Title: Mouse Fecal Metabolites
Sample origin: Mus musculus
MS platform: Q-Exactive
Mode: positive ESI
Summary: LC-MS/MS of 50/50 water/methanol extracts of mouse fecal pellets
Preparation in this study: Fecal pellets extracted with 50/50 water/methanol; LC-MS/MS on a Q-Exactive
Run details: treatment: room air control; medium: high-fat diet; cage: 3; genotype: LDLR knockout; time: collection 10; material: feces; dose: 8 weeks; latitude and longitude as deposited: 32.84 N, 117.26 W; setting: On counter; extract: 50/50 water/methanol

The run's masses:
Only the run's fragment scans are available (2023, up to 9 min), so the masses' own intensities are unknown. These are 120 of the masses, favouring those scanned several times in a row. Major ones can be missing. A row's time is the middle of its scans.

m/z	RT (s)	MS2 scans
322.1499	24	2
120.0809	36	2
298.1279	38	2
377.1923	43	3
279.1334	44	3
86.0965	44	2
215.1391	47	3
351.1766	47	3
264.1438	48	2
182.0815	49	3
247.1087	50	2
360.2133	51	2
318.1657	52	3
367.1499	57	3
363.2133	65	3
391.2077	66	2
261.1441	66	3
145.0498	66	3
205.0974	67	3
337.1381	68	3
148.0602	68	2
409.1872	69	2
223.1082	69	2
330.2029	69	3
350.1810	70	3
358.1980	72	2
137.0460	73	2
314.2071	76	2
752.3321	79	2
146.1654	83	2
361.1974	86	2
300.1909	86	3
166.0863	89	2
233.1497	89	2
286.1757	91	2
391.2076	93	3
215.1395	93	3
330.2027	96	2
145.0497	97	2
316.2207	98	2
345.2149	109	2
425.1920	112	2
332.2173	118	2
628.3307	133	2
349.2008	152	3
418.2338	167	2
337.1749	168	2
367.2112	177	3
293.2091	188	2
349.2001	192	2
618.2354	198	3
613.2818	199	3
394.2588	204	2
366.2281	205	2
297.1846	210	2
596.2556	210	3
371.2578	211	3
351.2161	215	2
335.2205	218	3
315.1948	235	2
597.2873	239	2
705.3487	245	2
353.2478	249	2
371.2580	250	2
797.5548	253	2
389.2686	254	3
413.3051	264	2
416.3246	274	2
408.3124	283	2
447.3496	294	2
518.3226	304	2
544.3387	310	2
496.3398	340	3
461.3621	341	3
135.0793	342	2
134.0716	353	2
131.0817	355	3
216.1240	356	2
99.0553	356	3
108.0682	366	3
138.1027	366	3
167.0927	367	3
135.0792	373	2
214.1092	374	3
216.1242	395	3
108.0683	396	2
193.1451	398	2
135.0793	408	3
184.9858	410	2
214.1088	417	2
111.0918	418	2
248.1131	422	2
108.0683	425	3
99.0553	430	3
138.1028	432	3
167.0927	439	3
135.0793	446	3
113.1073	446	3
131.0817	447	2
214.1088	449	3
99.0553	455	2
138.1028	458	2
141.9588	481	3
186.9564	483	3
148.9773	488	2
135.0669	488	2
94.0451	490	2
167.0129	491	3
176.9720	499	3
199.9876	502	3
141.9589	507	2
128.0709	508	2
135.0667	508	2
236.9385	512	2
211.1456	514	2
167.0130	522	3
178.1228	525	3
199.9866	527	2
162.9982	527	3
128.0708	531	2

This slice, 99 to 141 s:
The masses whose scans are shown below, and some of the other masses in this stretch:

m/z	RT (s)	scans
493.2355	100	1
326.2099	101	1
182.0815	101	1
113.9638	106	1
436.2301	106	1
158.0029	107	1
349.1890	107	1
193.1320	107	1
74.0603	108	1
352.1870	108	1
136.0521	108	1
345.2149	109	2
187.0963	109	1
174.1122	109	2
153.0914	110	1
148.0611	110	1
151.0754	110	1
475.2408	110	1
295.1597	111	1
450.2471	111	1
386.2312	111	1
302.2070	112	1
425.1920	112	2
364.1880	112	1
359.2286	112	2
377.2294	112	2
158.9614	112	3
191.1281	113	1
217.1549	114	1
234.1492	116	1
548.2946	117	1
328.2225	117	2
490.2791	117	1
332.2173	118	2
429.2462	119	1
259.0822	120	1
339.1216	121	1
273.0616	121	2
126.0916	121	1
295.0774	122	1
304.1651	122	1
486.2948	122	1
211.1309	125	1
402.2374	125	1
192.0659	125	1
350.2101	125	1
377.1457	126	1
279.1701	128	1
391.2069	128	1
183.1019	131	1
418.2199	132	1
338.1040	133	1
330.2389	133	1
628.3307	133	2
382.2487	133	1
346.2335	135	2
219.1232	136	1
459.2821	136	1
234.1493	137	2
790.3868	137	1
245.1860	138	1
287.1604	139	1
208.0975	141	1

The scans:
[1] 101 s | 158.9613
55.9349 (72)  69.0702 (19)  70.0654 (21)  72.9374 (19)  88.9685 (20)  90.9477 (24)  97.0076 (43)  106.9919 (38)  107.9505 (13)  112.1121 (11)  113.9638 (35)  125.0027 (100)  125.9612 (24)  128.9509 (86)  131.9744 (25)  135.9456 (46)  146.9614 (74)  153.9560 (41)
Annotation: Likely salt cluster ion.

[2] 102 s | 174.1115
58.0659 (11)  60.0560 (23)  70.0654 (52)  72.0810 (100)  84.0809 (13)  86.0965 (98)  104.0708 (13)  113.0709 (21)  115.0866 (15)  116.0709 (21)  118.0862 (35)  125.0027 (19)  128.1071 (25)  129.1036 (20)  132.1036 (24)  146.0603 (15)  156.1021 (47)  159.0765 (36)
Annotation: Ion C8H16NO3+, likely [M+H]+ of C8H15NO3; structure open. This scan alone may not settle the call.
Peaks: 156.1021 C8H14NO2+; 128.1071 C7H14NO+; 118.0862 C5H12NO2+; 116.0709 C5H10NO2+; 104.0708 C4H10NO2+; 86.0965 C5H12N+; 84.0809 C5H10N+; 72.0810 C4H10N+; 70.0654 C4H8N+; 58.0659 C3H8N+

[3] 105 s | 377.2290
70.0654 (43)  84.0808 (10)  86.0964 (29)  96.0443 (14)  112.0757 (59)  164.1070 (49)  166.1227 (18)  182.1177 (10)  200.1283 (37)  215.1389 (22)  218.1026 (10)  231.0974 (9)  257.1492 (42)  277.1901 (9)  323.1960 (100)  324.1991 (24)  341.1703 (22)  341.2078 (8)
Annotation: Ion C17H33N2O7+, likely [M+H]+ of C17H32N2O7; structure open.
Peaks: 341.2078 C17H29N2O5+; 323.1960 C17H27N2O4+; 277.1901 C16H25N2O2+; 257.1492 C12H21N2O4+; 231.0974 C9H15N2O5+; 218.1026 C9H16NO5+; 215.1389 C10H19N2O3+; 200.1283 C10H18NO3+; 182.1177 C10H16NO2+; 166.1227 C10H16NO+; 164.1070 C10H14NO+; 112.0757 C6H10NO+; 96.0443 C5H6NO+; 86.0964 C5H12N+; 84.0808 C5H10N+; 70.0654 C4H8N+

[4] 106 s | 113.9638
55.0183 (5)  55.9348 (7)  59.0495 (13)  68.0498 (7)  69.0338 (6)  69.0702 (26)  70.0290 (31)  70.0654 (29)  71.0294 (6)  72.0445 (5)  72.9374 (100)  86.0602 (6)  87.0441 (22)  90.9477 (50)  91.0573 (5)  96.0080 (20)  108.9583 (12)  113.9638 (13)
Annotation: Reads as iron adduct ion (FeC2H4NO+).

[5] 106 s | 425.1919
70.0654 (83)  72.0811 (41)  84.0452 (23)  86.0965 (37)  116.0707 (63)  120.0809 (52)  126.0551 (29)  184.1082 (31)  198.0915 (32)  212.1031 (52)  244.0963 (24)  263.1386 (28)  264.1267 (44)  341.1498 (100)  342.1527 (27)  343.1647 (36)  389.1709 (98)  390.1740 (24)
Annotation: Ion C20H29N2O8+, likely [M+H]+ of C20H28N2O8; structure open. Class: Carboxylic acids and derivatives.
Structure candidates for C20H28N2O8 [M+H]+, most likely first: O=C(CNC(Cc1ccccc1)C(=O)N1CCCC1C(=O)O)C(O)C(O)C(O)CO (in silico): 0.12; O=C(O)C1CCCN1C(=O)C(Cc1ccccc1)NCC1(O)OC(CO)C(O)C1O (in silico): 0.04; none of these: 0.84
Peaks: 389.1709 C20H25N2O6+; 343.1647 C19H23N2O4+; 341.1498 C19H21N2O4+; 264.1267 C17H16N2O+•; 263.1386 C14H19N2O3+; 244.0963 C14H14NO3+; 212.1031 C11H16O4+•; 198.0915 C13H12NO+; 126.0551 C6H8NO2+; 120.0809 C8H10N+; 116.0707 C5H10NO2+; 86.0965 C5H12N+; 84.0452 C4H6NO+; 72.0811 C4H10N+; 70.0654 C4H8N+

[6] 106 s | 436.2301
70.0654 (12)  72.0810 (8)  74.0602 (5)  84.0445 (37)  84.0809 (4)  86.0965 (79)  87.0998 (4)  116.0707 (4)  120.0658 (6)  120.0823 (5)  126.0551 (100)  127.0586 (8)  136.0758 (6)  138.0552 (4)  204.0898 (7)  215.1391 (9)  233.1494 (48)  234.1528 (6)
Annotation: Ion formula probably C18H34N3O9+.
Peaks: 233.1494 C10H21N2O4+; 215.1391 C10H19N2O3+; 138.0552 C7H8NO2+; 136.0758 C8H10NO+; 126.0551 C6H8NO2+; 120.0658 C4H10NO3+; 116.0707 C5H10NO2+; 86.0965 C5H12N+; 84.0809 C5H10N+; 84.0445 C4H6NO+; 74.0602 C3H8NO+; 72.0810 C4H10N+; 70.0654 C4H8N+

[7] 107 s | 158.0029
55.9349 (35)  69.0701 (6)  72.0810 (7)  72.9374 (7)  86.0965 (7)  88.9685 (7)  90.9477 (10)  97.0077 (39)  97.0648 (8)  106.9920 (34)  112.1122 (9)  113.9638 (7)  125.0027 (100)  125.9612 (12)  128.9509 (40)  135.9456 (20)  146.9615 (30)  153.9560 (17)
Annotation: Likely inorganic or metal-containing ion. This scan alone may not settle the call.

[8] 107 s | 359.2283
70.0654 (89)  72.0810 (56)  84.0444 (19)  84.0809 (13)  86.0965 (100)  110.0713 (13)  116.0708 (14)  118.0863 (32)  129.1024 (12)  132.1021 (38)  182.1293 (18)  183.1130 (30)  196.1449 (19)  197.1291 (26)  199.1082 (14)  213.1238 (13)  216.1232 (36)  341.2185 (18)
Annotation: [M+H]+ of C16H30N4O5; a weak lead is Gln-Val-Leu, CC(C)CC(NC(=O)C(NC(=O)C(N)CCC(N)=O)C(C)C)C(=O)O or something close to it.
Structure candidates for C16H30N4O5 [M+H]+, most likely first: Gln-Val-Leu, CC(C)CC(NC(=O)C(NC(=O)C(N)CCC(N)=O)C(C)C)C(=O)O: 0.17; Gln-Val-Ile, CCC(C)C(NC(=O)C(NC(=O)C(N)CCC(N)=O)C(C)C)C(=O)O: 0.10; Gln-Leu-Val, CC(C)CC(NC(=O)C(N)CCC(N)=O)C(=O)NC(C(=O)O)C(C)C: 0.05; none of these: 0.68
Peaks: 341.2185 C16H29N4O4+; 216.1232 C10H18NO4+; 213.1238 C10H17N2O3+; 199.1082 C9H15N2O3+; 197.1291 C10H17N2O2+; 196.1449 C10H18N3O+; 183.1130 C9H15N2O2+; 182.1293 C9H16N3O+; 132.1021 C6H14NO2+; 129.1024 C6H13N2O+; 118.0863 C5H12NO2+; 116.0708 C5H10NO2+; 110.0713 C5H8N3+; 86.0965 C5H12N+; 84.0809 C5H10N+; 84.0444 C4H6NO+; 72.0810 C4H10N+; 70.0654 C4H8N+

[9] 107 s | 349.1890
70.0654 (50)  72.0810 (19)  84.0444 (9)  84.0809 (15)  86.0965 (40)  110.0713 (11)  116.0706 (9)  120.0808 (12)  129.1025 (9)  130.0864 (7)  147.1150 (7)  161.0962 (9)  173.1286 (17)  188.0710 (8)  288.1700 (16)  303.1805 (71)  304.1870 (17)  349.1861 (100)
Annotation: By mass alone: 120.0808 C8H10N+, 116.0706 C5H10NO2+, 86.0965 C5H12N+, 84.0809 C5H10N+, 84.0444 C4H6NO+, 72.0810 C4H10N+, 70.0654 C4H8N+. Often a marker: 120.0808 (phenylalanine immonium), 86.0965 (leucine or isoleucine immonium), 84.0809 (lysine or pipecolate immonium); isomers are possible. No confident formula. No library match.

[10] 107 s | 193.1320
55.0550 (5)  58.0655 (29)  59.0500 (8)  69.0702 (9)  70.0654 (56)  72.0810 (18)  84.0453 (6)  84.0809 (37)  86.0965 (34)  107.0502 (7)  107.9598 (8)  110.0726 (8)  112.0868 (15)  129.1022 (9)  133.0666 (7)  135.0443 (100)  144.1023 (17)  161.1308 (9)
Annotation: Ion formula probably C11H17N2O+. The call may need more than this one scan.
Peaks: 129.1022 C6H13N2O+; 107.0502 C7H7O+; 86.0965 C5H12N+; 84.0809 C5H10N+; 84.0453 C4H6NO+; 72.0810 C4H10N+; 70.0654 C4H8N+; 69.0702 C5H9+; 59.0500 C3H7O+; 58.0655 C3H8N+; 55.0550 C4H7+

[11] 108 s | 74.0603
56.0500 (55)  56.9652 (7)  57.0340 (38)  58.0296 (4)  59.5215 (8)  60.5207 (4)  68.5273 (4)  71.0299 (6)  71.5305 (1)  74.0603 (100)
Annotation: Ion C3H8NO+, likely [M+H]+ of C3H7NO; structure open.
Structure candidates for C3H7NO [M+H]+, most likely first: Aminoacetone, CC(=O)CN: 0.27; Propanamide, CCC(N)=O: 0.04; 3-Aminopropanal, NCCC=O: 0.03; none of these: 0.66
Peaks: 74.0603 C3H8NO+ precursor; 58.0296 C2H4NO+; 57.0340 C3H5O+; 56.0500 C3H6N+

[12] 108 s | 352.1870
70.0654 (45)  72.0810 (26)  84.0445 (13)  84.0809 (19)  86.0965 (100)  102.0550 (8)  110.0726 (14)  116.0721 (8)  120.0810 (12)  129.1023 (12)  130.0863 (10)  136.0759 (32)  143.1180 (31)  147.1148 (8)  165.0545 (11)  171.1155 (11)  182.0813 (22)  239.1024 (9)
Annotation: Ion C17H26N3O5+, likely [M+H]+ of C17H25N3O5; structure open.
Structure candidates for C17H25N3O5 [M+H]+, most likely first: Gly-Leu-Tyr, CC(C)CC(NC(=O)CN)C(=O)NC(Cc1ccc(O)cc1)C(=O)O: 0.07; Gly-Ile-Tyr, CCC(C)C(NC(=O)CN)C(=O)NC(Cc1ccc(O)cc1)C(=O)O: 0.06; Ile-Gly-Tyr, CCC(C)C(N)C(=O)NCC(=O)NC(Cc1ccc(O)cc1)C(=O)O: 0.06; Leu-Gly-Tyr, CC(C)CC(N)C(=O)NCC(=O)NC(Cc1ccc(O)cc1)C(=O)O: 0.05; none of these: 0.76
Peaks: 239.1024 C11H15N2O4+; 182.0813 C9H12NO3+; 165.0545 C9H9O3+; 143.1180 C7H15N2O+; 136.0759 C8H10NO+; 130.0863 C6H12NO2+; 129.1023 C6H13N2O+; 120.0810 C8H10N+; 102.0550 C4H8NO2+; 86.0965 C5H12N+; 84.0809 C5H10N+; 84.0445 C4H6NO+; 72.0810 C4H10N+; 70.0654 C4H8N+

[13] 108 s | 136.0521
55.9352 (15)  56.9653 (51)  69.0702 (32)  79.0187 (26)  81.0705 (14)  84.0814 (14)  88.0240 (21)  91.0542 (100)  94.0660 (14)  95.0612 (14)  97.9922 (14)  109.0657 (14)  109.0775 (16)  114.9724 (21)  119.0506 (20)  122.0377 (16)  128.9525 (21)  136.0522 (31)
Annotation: By mass alone: 91.0542 C7H7+, 84.0814 C5H10N+, 79.0187 C5H3O+, 69.0702 C5H9+. Often a marker: 91.0542 (benzyl or tropylium); isomers are possible. No confident formula. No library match.

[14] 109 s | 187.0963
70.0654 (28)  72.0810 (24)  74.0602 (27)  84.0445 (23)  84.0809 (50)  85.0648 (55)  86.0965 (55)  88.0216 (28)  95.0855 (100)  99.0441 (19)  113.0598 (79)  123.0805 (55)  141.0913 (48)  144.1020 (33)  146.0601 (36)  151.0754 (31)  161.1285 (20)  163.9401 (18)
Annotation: Mass differences fit 2 H2O to 151.0754, CH2O2 to 141.0913, CH2O2 + H2O to 123.0805. By mass alone: 95.0855 C7H11+, 84.0809 C5H10N+, 70.0654 C4H8N+. Often a marker: 84.0809 (lysine or pipecolate immonium), 70.0654 (proline immonium); isomers are possible. No confident formula. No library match.

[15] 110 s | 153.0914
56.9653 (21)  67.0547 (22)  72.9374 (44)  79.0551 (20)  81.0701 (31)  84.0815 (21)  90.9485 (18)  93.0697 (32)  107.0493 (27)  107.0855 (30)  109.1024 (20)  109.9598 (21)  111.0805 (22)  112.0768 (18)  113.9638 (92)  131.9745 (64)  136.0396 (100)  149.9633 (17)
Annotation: Mass differences fit C2H2O to 111.0805, CH2O2 to 107.0855, C2H6O to 107.0493, C2H4O2 to 93.0697. By mass alone: 112.0768 C6H10NO+, 109.1024 C8H13+, 107.0855 C8H11+, 93.0697 C7H9+, 84.0815 C5H10N+, 81.0701 C6H9+, 79.0551 C6H7+, 67.0547 C5H7+. Often a marker: 84.0815 (lysine or pipecolate immonium); isomers are possible. No confident formula. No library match.

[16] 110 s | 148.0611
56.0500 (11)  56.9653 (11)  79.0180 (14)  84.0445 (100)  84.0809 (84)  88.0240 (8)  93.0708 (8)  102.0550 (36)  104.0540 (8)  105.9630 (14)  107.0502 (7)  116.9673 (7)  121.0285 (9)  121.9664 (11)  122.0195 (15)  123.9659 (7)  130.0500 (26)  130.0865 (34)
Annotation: C5H9NO4, seen as [M+H]+; assigned to glutamic acid, NC(CCC(=O)O)C(=O)O.

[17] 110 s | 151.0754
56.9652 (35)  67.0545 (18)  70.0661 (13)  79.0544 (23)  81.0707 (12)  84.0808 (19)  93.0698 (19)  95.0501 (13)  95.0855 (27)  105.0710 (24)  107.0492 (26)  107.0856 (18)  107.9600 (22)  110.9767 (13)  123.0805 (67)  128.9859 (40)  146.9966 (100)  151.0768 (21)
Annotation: Mass differences fit CO to 123.0805, CO2 to 107.0856, CH2O2 to 105.0710. By mass alone: 107.0856 C8H11+, 105.0710 C8H9+, 95.0855 C7H11+, 95.0501 C6H7O+, 93.0698 C7H9+, 81.0707 C6H9+, 79.0544 C6H7+, 70.0661 C4H8N+, 67.0545 C5H7+. No confident formula. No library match.

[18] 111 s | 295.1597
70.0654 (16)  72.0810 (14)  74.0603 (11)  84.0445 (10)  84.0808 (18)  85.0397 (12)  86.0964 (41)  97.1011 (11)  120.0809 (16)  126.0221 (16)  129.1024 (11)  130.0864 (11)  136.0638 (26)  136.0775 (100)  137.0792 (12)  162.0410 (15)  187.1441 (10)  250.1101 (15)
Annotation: By mass alone: 120.0809 C8H10N+, 86.0964 C5H12N+, 85.0397 C3H5N2O+, 84.0808 C5H10N+, 84.0445 C4H6NO+, 74.0603 C3H8NO+, 72.0810 C4H10N+, 70.0654 C4H8N+. Often a marker: 120.0809 (phenylalanine immonium), 86.0964 (leucine or isoleucine immonium), 84.0808 (lysine or pipecolate immonium); isomers are possible. No confident formula. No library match.

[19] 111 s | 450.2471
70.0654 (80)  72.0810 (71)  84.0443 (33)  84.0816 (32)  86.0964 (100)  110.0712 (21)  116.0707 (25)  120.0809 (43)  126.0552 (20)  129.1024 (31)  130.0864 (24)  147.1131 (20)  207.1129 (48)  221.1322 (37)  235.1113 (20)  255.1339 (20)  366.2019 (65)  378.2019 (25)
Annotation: By mass alone: 120.0809 C8H10N+, 116.0707 C5H10NO2+, 86.0964 C5H12N+, 84.0816 C5H10N+, 84.0443 C4H6NO+, 72.0810 C4H10N+, 70.0654 C4H8N+. Often a marker: 120.0809 (phenylalanine immonium), 86.0964 (leucine or isoleucine immonium), 84.0816 (lysine or pipecolate immonium); isomers are possible. No confident formula. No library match.

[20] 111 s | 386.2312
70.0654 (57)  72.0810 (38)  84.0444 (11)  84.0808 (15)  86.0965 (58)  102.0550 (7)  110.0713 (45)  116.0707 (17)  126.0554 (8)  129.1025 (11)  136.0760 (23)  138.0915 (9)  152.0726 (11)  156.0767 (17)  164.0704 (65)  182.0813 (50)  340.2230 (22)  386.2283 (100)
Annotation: Ion formula probably C18H32N3O6+. This scan alone may not settle the call.
Peaks: 386.2283 C18H32N3O6+ precursor; 340.2230 C17H30N3O4+; 182.0813 C9H12NO3+; 164.0704 C9H10NO2+; 156.0767 C6H10N3O2+; 138.0915 C8H12NO+; 136.0760 C8H10NO+; 129.1025 C6H13N2O+; 126.0554 C6H8NO2+; 116.0707 C5H10NO2+; 110.0713 C5H8N3+; 102.0550 C4H8NO2+; 86.0965 C5H12N+; 84.0808 C5H10N+; 84.0444 C4H6NO+; 72.0810 C4H10N+; 70.0654 C4H8N+

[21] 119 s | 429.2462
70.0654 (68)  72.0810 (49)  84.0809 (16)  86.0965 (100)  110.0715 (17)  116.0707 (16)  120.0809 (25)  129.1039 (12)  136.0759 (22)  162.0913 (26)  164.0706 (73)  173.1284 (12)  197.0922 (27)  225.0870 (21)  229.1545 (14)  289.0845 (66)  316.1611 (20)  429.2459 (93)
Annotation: By mass alone: 120.0809 C8H10N+, 116.0707 C5H10NO2+, 86.0965 C5H12N+, 84.0809 C5H10N+, 72.0810 C4H10N+, 70.0654 C4H8N+. Often a marker: 120.0809 (phenylalanine immonium), 86.0965 (leucine or isoleucine immonium), 84.0809 (lysine or pipecolate immonium); isomers are possible. No confident formula. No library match.

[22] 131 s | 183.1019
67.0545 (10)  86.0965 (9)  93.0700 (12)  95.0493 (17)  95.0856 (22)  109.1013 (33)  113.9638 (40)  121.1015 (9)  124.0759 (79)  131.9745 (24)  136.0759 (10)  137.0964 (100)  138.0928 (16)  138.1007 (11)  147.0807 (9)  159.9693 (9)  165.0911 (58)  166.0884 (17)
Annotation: Ion C10H15O3+, likely [M+H]+ of C10H14O3; structure open.
Peaks: 165.0911 C10H13O2+; 147.0807 C10H11O+; 137.0964 C9H13O+; 121.1015 C9H13+; 109.1013 C8H13+; 95.0856 C7H11+; 95.0493 C6H7O+; 93.0700 C7H9+; 67.0545 C5H7+

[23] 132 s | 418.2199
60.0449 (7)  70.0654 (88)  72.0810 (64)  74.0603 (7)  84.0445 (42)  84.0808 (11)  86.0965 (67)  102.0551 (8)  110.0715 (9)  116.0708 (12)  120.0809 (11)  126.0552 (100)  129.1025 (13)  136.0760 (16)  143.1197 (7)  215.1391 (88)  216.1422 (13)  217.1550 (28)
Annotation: Mass differences fit C8H13NO5 to 215.1391. By mass alone: 120.0809 C8H10N+, 116.0708 C5H10NO2+, 102.0551 C4H8NO2+, 86.0965 C5H12N+, 84.0808 C5H10N+, 84.0445 C4H6NO+, 74.0603 C3H8NO+, 72.0810 C4H10N+, 70.0654 C4H8N+, 60.0449 C2H6NO+. Often a marker: 86.0965 (leucine or isoleucine immonium), 84.0445 (glutamate or glutamine fragment), 70.0654 (proline immonium); isomers are possible. No confident formula. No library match.

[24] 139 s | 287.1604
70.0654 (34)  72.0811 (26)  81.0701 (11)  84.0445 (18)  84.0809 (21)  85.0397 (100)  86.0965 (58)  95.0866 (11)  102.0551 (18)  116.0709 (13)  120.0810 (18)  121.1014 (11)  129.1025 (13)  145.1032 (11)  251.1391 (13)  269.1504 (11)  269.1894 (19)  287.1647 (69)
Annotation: Mass differences fit H2O to 269.1504, 2 H2O to 251.1391, C8H13NO5 to 84.0809. Tentative formulas, best first: C13H23N2O5+ 0.89. If right, neutral C13H22N2O5, [M+H]+. Assuming C13H23N2O5+: fragment formulas: 269.1504 C13H21N2O4+, 251.1391 C13H19N2O3+, 129.1025 C6H13N2O+, 121.1014 C9H13+, 120.0810 C8H10N+, 116.0709 C5H10NO2+, 102.0551 C4H8NO2+, 95.0866 C7H11+, 86.0965 C5H12N+, 85.0397 C3H5N2O+, 84.0809 C5H10N+, 84.0445 C4H6NO+, 81.0701 C6H9+, 72.0811 C4H10N+, 70.0654 C4H8N+. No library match.

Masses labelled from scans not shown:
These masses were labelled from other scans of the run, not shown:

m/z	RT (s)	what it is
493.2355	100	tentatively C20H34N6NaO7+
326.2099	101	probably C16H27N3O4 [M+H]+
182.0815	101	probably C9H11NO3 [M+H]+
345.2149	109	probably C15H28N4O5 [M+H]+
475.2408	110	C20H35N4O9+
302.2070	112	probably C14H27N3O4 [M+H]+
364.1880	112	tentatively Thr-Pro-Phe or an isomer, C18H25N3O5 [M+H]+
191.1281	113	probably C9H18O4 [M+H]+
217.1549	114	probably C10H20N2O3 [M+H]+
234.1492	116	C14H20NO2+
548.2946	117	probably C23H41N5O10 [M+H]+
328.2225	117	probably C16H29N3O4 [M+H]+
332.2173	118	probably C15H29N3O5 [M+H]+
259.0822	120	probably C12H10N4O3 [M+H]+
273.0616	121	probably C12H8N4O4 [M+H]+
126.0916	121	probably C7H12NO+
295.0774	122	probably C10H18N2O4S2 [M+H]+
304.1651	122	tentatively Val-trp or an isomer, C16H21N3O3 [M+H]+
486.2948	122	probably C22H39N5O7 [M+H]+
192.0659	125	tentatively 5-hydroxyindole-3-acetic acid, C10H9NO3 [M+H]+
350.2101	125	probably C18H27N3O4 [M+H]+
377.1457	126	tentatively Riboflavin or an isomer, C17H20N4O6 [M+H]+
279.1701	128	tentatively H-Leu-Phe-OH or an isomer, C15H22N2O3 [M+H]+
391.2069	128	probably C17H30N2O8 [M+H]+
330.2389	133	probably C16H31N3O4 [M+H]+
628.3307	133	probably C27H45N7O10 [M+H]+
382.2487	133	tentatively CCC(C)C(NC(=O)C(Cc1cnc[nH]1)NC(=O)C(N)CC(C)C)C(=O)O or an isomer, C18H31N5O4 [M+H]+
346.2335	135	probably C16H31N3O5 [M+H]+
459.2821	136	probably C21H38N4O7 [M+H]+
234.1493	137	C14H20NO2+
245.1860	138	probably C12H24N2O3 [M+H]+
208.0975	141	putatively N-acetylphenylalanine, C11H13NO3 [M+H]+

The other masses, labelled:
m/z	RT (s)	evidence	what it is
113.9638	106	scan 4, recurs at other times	probably an iron adduct ion (perhaps background, or a peak's tail)
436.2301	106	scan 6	tentatively C18H34N3O9+
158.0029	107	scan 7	probably an inorganic or metal-containing ion
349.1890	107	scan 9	unknown
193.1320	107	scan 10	tentatively C11H17N2O+
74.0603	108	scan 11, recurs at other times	probably C3H7NO [M+H]+ (perhaps background, or a peak's tail)
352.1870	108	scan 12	probably C17H25N3O5 [M+H]+
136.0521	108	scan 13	unknown
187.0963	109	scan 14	unknown
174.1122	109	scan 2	probably C8H15NO3 [M+H]+
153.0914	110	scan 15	unknown
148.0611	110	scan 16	likely glutamic acid, C5H9NO4 [M+H]+
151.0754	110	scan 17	unknown
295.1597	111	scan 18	unknown
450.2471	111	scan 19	unknown
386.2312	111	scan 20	tentatively C18H32N3O6+
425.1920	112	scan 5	probably C20H28N2O8 [M+H]+
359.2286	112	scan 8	tentatively Gln-Val-Leu or an isomer, C16H30N4O5 [M+H]+
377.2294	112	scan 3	probably C17H32N2O7 [M+H]+
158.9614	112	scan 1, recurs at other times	probably a salt cluster ion (perhaps background, or a peak's tail)
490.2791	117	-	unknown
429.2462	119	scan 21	unknown
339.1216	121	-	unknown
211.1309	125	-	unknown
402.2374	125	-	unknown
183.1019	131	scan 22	probably C10H14O3 [M+H]+
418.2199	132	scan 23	unknown
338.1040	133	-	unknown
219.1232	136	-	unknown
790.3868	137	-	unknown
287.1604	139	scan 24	unknown